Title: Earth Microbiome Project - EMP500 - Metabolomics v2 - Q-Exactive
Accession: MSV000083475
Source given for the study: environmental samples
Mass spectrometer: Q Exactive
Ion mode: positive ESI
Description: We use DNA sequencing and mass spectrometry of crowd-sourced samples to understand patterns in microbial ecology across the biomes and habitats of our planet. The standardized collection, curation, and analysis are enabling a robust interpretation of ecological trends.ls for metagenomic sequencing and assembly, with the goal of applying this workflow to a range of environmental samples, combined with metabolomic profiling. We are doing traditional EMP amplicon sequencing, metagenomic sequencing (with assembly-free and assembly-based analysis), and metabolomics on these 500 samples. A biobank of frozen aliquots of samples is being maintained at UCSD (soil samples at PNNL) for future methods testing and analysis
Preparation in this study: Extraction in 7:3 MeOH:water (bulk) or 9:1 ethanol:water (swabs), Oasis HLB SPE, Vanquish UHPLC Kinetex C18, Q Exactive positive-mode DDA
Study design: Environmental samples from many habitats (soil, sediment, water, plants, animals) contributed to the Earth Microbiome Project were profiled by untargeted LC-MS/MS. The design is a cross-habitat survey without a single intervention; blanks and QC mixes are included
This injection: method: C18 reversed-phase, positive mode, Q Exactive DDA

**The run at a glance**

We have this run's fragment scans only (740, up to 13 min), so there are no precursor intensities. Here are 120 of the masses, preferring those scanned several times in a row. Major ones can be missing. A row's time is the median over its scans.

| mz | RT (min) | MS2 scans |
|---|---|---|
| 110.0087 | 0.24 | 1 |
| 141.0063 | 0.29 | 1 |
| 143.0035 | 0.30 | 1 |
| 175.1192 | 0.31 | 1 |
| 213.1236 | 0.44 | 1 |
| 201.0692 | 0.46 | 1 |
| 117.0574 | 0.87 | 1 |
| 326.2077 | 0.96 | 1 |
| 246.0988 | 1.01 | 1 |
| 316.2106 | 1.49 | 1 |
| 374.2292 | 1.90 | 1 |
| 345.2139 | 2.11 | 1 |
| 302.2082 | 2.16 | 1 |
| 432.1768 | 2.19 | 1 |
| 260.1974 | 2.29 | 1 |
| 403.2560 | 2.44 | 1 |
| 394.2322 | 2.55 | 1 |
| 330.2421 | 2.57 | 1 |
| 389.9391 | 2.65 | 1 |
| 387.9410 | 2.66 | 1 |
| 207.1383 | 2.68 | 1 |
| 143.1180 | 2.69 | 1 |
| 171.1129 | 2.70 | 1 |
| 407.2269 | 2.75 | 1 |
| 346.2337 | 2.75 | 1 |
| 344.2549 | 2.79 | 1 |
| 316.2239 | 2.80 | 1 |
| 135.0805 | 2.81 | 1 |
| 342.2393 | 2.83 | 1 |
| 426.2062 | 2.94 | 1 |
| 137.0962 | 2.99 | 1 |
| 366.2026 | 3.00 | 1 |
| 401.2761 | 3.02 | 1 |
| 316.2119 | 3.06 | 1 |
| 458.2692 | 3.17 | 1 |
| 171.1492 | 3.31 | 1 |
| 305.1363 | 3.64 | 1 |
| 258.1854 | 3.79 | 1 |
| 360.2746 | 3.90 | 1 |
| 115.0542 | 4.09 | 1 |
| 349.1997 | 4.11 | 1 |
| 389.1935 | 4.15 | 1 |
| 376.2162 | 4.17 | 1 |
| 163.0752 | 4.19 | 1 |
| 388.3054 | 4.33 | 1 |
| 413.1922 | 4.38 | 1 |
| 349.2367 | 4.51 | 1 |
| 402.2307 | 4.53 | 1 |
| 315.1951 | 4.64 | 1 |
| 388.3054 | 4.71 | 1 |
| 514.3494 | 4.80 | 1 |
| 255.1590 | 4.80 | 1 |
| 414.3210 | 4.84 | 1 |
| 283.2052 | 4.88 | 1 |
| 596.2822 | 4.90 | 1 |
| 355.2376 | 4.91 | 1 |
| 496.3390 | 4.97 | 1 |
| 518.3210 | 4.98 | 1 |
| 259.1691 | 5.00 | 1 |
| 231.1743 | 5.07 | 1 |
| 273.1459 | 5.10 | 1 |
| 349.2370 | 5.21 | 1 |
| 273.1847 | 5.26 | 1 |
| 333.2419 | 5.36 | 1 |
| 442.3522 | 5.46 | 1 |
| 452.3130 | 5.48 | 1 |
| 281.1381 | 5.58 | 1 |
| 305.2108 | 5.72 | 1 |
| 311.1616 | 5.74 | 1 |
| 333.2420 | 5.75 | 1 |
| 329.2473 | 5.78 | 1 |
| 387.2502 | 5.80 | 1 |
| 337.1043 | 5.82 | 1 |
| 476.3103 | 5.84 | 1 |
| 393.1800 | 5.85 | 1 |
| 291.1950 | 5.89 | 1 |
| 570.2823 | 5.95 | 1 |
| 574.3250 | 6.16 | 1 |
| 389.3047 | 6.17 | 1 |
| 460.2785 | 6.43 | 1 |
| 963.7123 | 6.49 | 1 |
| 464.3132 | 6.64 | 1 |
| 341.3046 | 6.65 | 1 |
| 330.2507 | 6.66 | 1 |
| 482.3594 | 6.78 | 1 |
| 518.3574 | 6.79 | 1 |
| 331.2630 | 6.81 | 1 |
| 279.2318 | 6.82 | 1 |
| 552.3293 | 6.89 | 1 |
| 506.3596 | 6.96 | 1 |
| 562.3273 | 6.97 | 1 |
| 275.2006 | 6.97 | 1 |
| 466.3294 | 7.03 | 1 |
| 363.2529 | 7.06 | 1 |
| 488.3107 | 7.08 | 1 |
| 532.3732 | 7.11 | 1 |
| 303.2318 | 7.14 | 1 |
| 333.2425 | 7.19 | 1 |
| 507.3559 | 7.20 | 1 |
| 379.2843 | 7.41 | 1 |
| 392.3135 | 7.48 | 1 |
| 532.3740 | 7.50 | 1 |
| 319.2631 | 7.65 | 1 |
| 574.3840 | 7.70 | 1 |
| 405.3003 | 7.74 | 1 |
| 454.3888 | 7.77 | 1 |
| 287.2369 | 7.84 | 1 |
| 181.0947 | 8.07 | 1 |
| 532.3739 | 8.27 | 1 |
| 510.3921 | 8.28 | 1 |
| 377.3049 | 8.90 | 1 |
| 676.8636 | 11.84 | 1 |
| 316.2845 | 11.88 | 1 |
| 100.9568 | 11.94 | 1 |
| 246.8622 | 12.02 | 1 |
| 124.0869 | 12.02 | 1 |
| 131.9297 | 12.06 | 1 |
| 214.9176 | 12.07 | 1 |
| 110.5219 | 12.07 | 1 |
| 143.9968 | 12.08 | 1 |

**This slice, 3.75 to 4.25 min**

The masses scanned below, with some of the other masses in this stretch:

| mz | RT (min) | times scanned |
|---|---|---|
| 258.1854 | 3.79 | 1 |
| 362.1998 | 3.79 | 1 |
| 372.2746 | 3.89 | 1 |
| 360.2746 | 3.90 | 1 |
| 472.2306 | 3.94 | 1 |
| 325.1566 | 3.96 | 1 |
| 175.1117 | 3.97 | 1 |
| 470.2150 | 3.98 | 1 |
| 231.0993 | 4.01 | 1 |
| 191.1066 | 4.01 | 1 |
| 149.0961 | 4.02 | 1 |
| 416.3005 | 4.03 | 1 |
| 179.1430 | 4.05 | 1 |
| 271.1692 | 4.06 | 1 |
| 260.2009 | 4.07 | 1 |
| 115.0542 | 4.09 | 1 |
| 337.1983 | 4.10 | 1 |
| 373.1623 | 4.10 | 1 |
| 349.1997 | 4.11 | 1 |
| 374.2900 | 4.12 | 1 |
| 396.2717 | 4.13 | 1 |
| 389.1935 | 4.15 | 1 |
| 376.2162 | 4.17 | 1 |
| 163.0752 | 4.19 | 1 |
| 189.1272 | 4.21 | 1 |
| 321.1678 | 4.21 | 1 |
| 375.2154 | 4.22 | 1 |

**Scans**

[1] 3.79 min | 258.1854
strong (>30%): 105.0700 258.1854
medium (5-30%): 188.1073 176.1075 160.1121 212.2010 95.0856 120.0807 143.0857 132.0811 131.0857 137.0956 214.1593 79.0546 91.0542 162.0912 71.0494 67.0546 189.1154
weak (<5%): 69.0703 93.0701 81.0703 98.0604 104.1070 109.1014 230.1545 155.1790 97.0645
Ion formula C17H24NO+; adduct and structure open.
Fragment ions:
  67.0546 = C5H7+
  69.0703 = C5H9+
  71.0494 = C4H7O+
  79.0546 = C6H7+
  81.0703 = C6H9+
  91.0542 = C7H7+
  93.0701 = C7H9+
  95.0856 = C7H11+
  105.0700 = C8H9+
  120.0807 = C8H10N+
  131.0857 = C10H11+
  132.0811 = C9H10N+
  137.0956 = C9H13O+
  143.0857 = C11H11+
  160.1121 = C11H14N+ (loss of C6H10O)
  162.0912 = C10H12NO+ (loss of C7H12)
  176.1075 = C11H14NO+ (loss of C6H10)
  188.1073 = C12H14NO+ (loss of C5H10)
  214.1593 = C15H20N+ (loss of C2H4O)
  258.1854 = precursor

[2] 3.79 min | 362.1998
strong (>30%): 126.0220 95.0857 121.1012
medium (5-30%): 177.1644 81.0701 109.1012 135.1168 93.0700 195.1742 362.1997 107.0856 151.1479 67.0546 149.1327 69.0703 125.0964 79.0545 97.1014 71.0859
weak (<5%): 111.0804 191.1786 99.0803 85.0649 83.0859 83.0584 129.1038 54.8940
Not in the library, but it fragments like FA 13:1 amide of taurine offset by +42.0106 = +C2H2O. Ion C17H32NO5S+, neutral C17H31NO5S. The scaffold is a hypothesis.
Fragment ions:
  67.0546 = C5H7+
  69.0703 = C5H9+
  71.0859 = C5H11+
  79.0545 = C6H7+
  81.0701 = C6H9+
  83.0859 = C6H11+
  85.0649 = C5H9O+
  93.0700 = C7H9+
  95.0857 = C7H11+
  97.1014 = C7H13+
  99.0803 = C6H11O+
  107.0856 = C8H11+
  109.1012 = C8H13+
  111.0804 = C7H11O+
  121.1012 = C9H13+
  125.0964 = C8H13O+
  126.0220 = C2H8NO3S+
  135.1168 = C10H15+
  177.1644 = C13H21+
  362.1997 = precursor

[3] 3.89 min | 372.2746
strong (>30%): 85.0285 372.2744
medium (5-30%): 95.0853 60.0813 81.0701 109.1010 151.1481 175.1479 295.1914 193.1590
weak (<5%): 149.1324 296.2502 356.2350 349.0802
CAR 13:1;O, C20H37NO5, [M+H]+; acylcarnitine by its class-specific fragments.
Fragment ions:
  60.0813 = C3H10N+
  81.0701 = C6H9+
  85.0285 = C4H5O2+
  95.0853 = C7H11+
  109.1010 = C8H13+
  149.1324 = C11H17+
  151.1481 = C11H19+
  175.1479 = C13H19+
  193.1590 = C13H21O+
  295.1914 = C17H27O4+
  372.2744 = precursor

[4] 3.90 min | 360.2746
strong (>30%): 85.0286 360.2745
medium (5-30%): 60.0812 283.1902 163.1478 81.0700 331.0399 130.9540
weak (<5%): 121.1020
Fragments are those of a acylcarnitine. Mass fits CAR 12:0;O, C19H37NO5, as [M+H]+. The places of the oxygens and of any double bond are not determined.
Fragment ions:
  60.0812 = C3H10N+
  81.0700 = C6H9+
  85.0286 = C4H5O2+
  121.1020 = C9H13+
  163.1478 = C12H19+
  283.1902 = C16H27O4+
  360.2745 = precursor

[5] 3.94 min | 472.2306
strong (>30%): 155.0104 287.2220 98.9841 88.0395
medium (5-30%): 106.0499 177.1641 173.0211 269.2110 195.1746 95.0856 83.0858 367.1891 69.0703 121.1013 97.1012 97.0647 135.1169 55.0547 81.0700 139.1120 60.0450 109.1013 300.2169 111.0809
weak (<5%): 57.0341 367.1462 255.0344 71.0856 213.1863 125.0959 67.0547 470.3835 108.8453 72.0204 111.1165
Low-mass fragments fit 139.1120 C9H15O+, 135.1169 C10H15+, 121.1013 C9H13+, 111.0809 C7H11O+, 109.1013 C8H13+, 106.0499 C3H8NO3+, 97.1012 C7H13+, 97.0647 C6H9O+, 95.0856 C7H11+, 88.0395 C3H6NO2+, 83.0858 C6H11+, 81.0700 C6H9+, 69.0703 C5H9+, 60.0450 C2H6NO+, 55.0547 C4H7+. Formula candidates: C19H39NO10P+ 0.18; C24H35NNaO7+ 0.09. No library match.

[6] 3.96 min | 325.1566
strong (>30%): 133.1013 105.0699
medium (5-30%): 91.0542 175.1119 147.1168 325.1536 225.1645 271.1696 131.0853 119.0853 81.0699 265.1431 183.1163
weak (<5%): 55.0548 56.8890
C19H21N2O3+; most likely C19H20N2O3 as [M+H]+. No structure assigned.
Fragment ions:
  55.0548 = C4H7+
  81.0699 = C6H9+
  91.0542 = C7H7+
  105.0699 = C8H9+
  119.0853 = C9H11+
  131.0853 = C10H11+
  133.1013 = C10H13+
  147.1168 = C11H15+
  175.1119 = C12H15O+
  183.1163 = C14H15+
  225.1645 = C17H21+ (loss of C2N2O3)
  325.1536 = precursor

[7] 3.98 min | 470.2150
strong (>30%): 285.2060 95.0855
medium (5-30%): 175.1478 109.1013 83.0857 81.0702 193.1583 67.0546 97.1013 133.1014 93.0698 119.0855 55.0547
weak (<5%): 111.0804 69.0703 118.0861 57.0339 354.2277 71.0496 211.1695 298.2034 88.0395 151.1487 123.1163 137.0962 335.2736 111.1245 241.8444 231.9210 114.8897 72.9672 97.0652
Ion formula C19H37NO10P+; adduct and structure open.
Fragment ions:
  55.0547 = C4H7+
  57.0339 = C3H5O+
  67.0546 = C5H7+
  69.0703 = C5H9+
  81.0702 = C6H9+
  83.0857 = C6H11+
  93.0698 = C7H9+
  95.0855 = C7H11+
  97.1013 = C7H13+
  109.1013 = C8H13+
  111.0804 = C7H11O+
  118.0861 = C5H12NO2+
  119.0855 = C9H11+
  133.1014 = C10H13+
  175.1478 = C13H19+
  193.1583 = C13H21O+
  285.2060 = C16H29O4+

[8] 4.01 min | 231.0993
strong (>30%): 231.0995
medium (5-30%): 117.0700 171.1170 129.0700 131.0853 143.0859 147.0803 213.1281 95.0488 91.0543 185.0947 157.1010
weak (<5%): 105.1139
Ion formula C12H16NaO3+; adduct and structure open. Another ion of the same compound would help confirm this.
Fragment ions:
  91.0543 = C7H7+
  95.0488 = C6H7O+
  117.0700 = C9H9+
  129.0700 = C10H9+
  131.0853 = C10H11+
  143.0859 = C11H11+
  147.0803 = C10H11O+ (loss of C2H5NaO2)
  157.1010 = C12H13+
  231.0995 = precursor

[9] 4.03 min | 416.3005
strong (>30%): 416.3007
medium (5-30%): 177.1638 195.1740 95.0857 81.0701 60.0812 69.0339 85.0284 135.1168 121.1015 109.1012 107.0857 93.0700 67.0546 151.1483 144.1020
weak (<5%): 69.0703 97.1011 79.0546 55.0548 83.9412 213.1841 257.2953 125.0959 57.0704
Level 3: CAR 15:1;O2 | C22H41NO6 | [M+H]+.
Fragment ions:
  55.0548 = C4H7+
  57.0704 = C4H9+
  60.0812 = C3H10N+
  67.0546 = C5H7+
  69.0339 = C4H5O+
  69.0703 = C5H9+
  79.0546 = C6H7+
  81.0701 = C6H9+
  85.0284 = C4H5O2+
  93.0700 = C7H9+
  95.0857 = C7H11+
  97.1011 = C7H13+
  107.0857 = C8H11+
  109.1012 = C8H13+
  121.1015 = C9H13+
  125.0959 = C8H13O+
  135.1168 = C10H15+
  144.1020 = C7H14NO2+
  151.1483 = C11H19+
  177.1638 = C13H21+
  195.1740 = C13H23O+
  213.1841 = C13H25O2+
  416.3007 = precursor

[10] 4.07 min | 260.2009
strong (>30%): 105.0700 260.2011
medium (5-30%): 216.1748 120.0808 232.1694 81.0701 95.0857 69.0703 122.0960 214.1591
Ion formula C17H26NO+; adduct and structure open.
Fragment ions:
  69.0703 = C5H9+
  81.0701 = C6H9+
  95.0857 = C7H11+
  105.0700 = C8H9+
  120.0808 = C8H10N+
  122.0960 = C8H12N+
  214.1591 = C15H20N+ (loss of C2H6O)
  216.1748 = C15H22N+ (loss of C2H4O)
  232.1694 = C15H22NO+ (loss of C2H4)
  260.2011 = precursor

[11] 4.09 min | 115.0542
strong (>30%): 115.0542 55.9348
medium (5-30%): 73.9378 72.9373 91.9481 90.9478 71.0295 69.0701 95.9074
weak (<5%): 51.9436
Reads as inorganic or metal-containing ion. A better scan would help confirm this.

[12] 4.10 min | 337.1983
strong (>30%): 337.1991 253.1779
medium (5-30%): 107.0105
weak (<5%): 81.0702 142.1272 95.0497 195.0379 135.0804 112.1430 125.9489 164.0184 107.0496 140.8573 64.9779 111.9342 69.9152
Tentative composition C17H30NaO5+. A better scan would help confirm this.
Fragment ions:
  81.0702 = C6H9+
  95.0497 = C6H7O+
  107.0105 = C4H4NaO2+
  107.0496 = C7H7O+
  135.0804 = C9H11O+
  253.1779 = C13H26NaO3+ (loss of C4H4O2)
  337.1991 = precursor

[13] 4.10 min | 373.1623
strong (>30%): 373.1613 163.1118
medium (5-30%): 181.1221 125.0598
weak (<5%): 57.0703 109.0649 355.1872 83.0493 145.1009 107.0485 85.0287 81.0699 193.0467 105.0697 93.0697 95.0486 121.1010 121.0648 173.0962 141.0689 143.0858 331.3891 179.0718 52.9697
Low-mass fragments fit 163.1118 C11H15O+, 145.1009 C11H13+, 125.0598 C7H9O2+, 109.0649 C7H9O+, 83.0493 C5H7O+, 57.0703 C4H9+. Formula candidates: C19H26NaO6+ 0.20; C16H30KO7+ 0.11. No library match.

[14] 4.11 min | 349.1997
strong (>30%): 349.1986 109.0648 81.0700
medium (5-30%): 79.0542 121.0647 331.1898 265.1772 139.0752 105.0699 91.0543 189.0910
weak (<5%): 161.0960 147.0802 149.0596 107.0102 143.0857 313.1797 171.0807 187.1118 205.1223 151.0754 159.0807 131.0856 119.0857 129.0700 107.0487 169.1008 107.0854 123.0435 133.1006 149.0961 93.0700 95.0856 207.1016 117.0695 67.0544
Precursor loses H2O to 331.1898. Formula candidates: C20H29O5+ 0.75. If C20H29O5+: fragments: 331.1898 C20H27O4+, 313.1797 C20H25O3+, 207.1016 C12H15O3+, 205.1223 C13H17O2+, 189.0910 C12H13O2+, 187.1118 C13H15O+, 171.0807 C12H11O+, 169.1008 C13H13+, 161.0960 C11H13O+, 159.0807 C11H11O+, 151.0754 C9H11O2+, 149.0961 C10H13O+, 149.0596 C9H9O2+, 147.0802 C10H11O+, 143.0857 C11H11+, 139.0752 C8H11O2+, 133.1006 C10H13+, 131.0856 C10H11+, 129.0700 C10H9+, 123.0435 C7H7O2+, 121.0647 C8H9O+, 119.0857 C9H11+, 117.0695 C9H9+, 109.0648 C7H9O+, 107.0854 C8H11+, 107.0487 C7H7O+, 105.0699 C8H9+, 95.0856 C7H11+, 93.0700 C7H9+, 91.0543 C7H7+, 81.0700 C6H9+, 79.0542 C6H7+, 67.0544 C5H7+. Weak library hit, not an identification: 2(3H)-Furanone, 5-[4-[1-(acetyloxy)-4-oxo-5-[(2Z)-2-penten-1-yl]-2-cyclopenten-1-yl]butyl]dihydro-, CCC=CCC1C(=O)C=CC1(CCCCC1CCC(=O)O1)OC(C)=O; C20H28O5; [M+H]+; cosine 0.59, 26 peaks. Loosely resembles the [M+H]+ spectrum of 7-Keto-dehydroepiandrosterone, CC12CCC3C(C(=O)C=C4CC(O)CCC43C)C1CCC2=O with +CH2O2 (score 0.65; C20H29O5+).

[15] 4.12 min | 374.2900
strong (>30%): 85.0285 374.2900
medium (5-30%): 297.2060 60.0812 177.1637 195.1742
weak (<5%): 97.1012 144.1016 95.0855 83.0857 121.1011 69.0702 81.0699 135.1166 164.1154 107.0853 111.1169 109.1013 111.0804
Fragments are those of a acylcarnitine. Mass fits CAR 13:0;O, C20H39NO5, as [M+H]+.
Fragment ions:
  60.0812 = C3H10N+
  85.0285 = C4H5O2+
  97.1012 = C7H13+
  177.1637 = C13H21+
  195.1742 = C13H23O+
  297.2060 = C17H29O4+
  374.2900 = precursor

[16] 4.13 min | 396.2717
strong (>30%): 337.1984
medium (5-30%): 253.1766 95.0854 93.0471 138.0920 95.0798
Appears at about the same time as scan 15, and the two masses fit one molecule, C20H39NO5, as [M+H]+ there and [M+Na]+ here. That would make the ion C20H39NNaO5+.
Fragment ions:
  95.0854 = C7H11+
  138.0920 = C8H12NO+
  253.1766 = C13H26NaO3+
  337.1984 = C17H30NaO5+ (loss of C3H9N)

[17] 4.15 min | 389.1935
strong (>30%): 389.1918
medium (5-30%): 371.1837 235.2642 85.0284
Ion formula C20H30NaO6+; adduct and structure open.
Fragment ions:
  85.0284 = C4H5O2+
  371.1837 = C20H28NaO5+ (loss of H2O)
  389.1918 = precursor

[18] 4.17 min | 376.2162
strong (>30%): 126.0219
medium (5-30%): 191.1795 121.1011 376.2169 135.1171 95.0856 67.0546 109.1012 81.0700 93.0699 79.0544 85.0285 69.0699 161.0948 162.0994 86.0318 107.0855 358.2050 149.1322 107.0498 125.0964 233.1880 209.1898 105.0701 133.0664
Low-mass fragments fit 149.1322 C11H17+, 135.1171 C10H15+, 125.0964 C8H13O+, 121.1011 C9H13+, 109.1012 C8H13+, 107.0855 C8H11+, 105.0701 C8H9+, 95.0856 C7H11+, 93.0699 C7H9+, 85.0285 C4H5O2+, 81.0700 C6H9+, 79.0544 C6H7+, 69.0699 C5H9+, 67.0546 C5H7+. No formula scored well. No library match.

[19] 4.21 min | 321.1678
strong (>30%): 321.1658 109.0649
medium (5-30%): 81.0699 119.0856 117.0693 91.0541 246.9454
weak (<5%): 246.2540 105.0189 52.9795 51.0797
C16H26NaO5+; most likely C16H26O5 as [M+Na]+. No structure assigned. A better scan would help confirm this.
Fragment ions:
  81.0699 = C6H9+
  91.0541 = C7H7+
  105.0189 = C3H5O4+
  109.0649 = C7H9O+
  117.0693 = C9H9+
  119.0856 = C9H11+
  321.1658 = precursor
Structure candidates for C16H26O5 [M+Na]+, most likely first:
  CC1CCC2(C)C(C)C(O)OC3OC4(C)CCC1C32OO4 (0.17)
  CC1CCC2C(C)C(O)OC3OC4(C)CCC1C32COO4 (0.04)
  CC1CCC2C(C)C(O)OC3OC4(C)CCCC1C32OO4 (0.04)
  not listed (0.75)

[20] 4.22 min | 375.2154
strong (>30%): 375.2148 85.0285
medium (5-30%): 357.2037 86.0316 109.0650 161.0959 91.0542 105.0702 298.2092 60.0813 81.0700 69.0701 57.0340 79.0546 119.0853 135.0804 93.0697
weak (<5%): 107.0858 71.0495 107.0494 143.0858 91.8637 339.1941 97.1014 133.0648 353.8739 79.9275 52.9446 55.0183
C20H32NaO5+; most likely C20H32O5 as [M+Na]+. No structure assigned. A better scan would help confirm this.
Fragment ions:
  55.0183 = C3H3O+
  57.0340 = C3H5O+
  69.0701 = C5H9+
  71.0495 = C4H7O+
  79.0546 = C6H7+
  81.0700 = C6H9+
  85.0285 = C4H5O2+
  91.0542 = C7H7+
  93.0697 = C7H9+
  97.1014 = C7H13+
  105.0702 = C8H9+
  107.0494 = C7H7O+
  107.0858 = C8H11+
  109.0650 = C7H9O+
  119.0853 = C9H11+
  133.0648 = C9H9O+
  135.0804 = C9H11O+
  143.0858 = C11H11+
  161.0959 = C11H13O+
  357.2037 = C20H30NaO4+ (loss of H2O)
  375.2148 = precursor

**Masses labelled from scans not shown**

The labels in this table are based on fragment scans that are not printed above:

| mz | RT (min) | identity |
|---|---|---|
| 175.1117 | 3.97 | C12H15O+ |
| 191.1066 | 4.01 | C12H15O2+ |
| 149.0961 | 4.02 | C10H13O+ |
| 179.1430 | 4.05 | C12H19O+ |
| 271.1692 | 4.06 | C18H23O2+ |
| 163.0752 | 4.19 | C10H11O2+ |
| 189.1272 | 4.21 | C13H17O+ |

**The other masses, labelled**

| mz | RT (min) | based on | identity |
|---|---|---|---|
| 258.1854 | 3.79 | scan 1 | C17H24NO+ |
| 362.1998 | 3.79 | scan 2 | C17H32NO5S+ |
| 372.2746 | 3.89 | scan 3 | CAR 13:1;O, C20H37NO5 [M+H]+ |
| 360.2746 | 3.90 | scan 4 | CAR 12:0;O, C19H37NO5 [M+H]+ |
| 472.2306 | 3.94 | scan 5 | unassigned |
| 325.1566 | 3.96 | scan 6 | probably C19H20N2O3 [M+H]+ |
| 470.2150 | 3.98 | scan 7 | C19H37NO10P+ |
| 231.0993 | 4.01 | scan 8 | probably C12H16NaO3+ |
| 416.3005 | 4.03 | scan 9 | CAR 15:1;O2, C22H41NO6 [M+H]+ |
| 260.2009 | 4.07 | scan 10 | C17H26NO+ |
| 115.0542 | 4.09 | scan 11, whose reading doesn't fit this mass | unassigned |
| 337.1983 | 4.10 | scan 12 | tentatively C17H30NaO5+ |
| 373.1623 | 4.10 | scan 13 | unassigned |
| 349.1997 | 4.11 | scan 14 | unassigned |
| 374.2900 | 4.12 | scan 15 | CAR 13:0;O, C20H39NO5 [M+H]+ |
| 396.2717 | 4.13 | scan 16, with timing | probably [M+Na]+ of the molecule that gives 374.2900 (CAR 13:0;O) |
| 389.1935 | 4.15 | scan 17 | C20H30NaO6+ |
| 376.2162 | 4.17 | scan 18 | unassigned |
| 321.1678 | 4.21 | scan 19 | probably C16H26O5 [M+Na]+ |
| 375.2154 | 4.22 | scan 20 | probably C20H32O5 [M+Na]+ |

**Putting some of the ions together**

- At 4.12 min, 2 masses probably come from one molecule, CAR 13:0;O (C20H39NO5): 374.2900 [M+H]+ and 396.2717 [M+Na]+.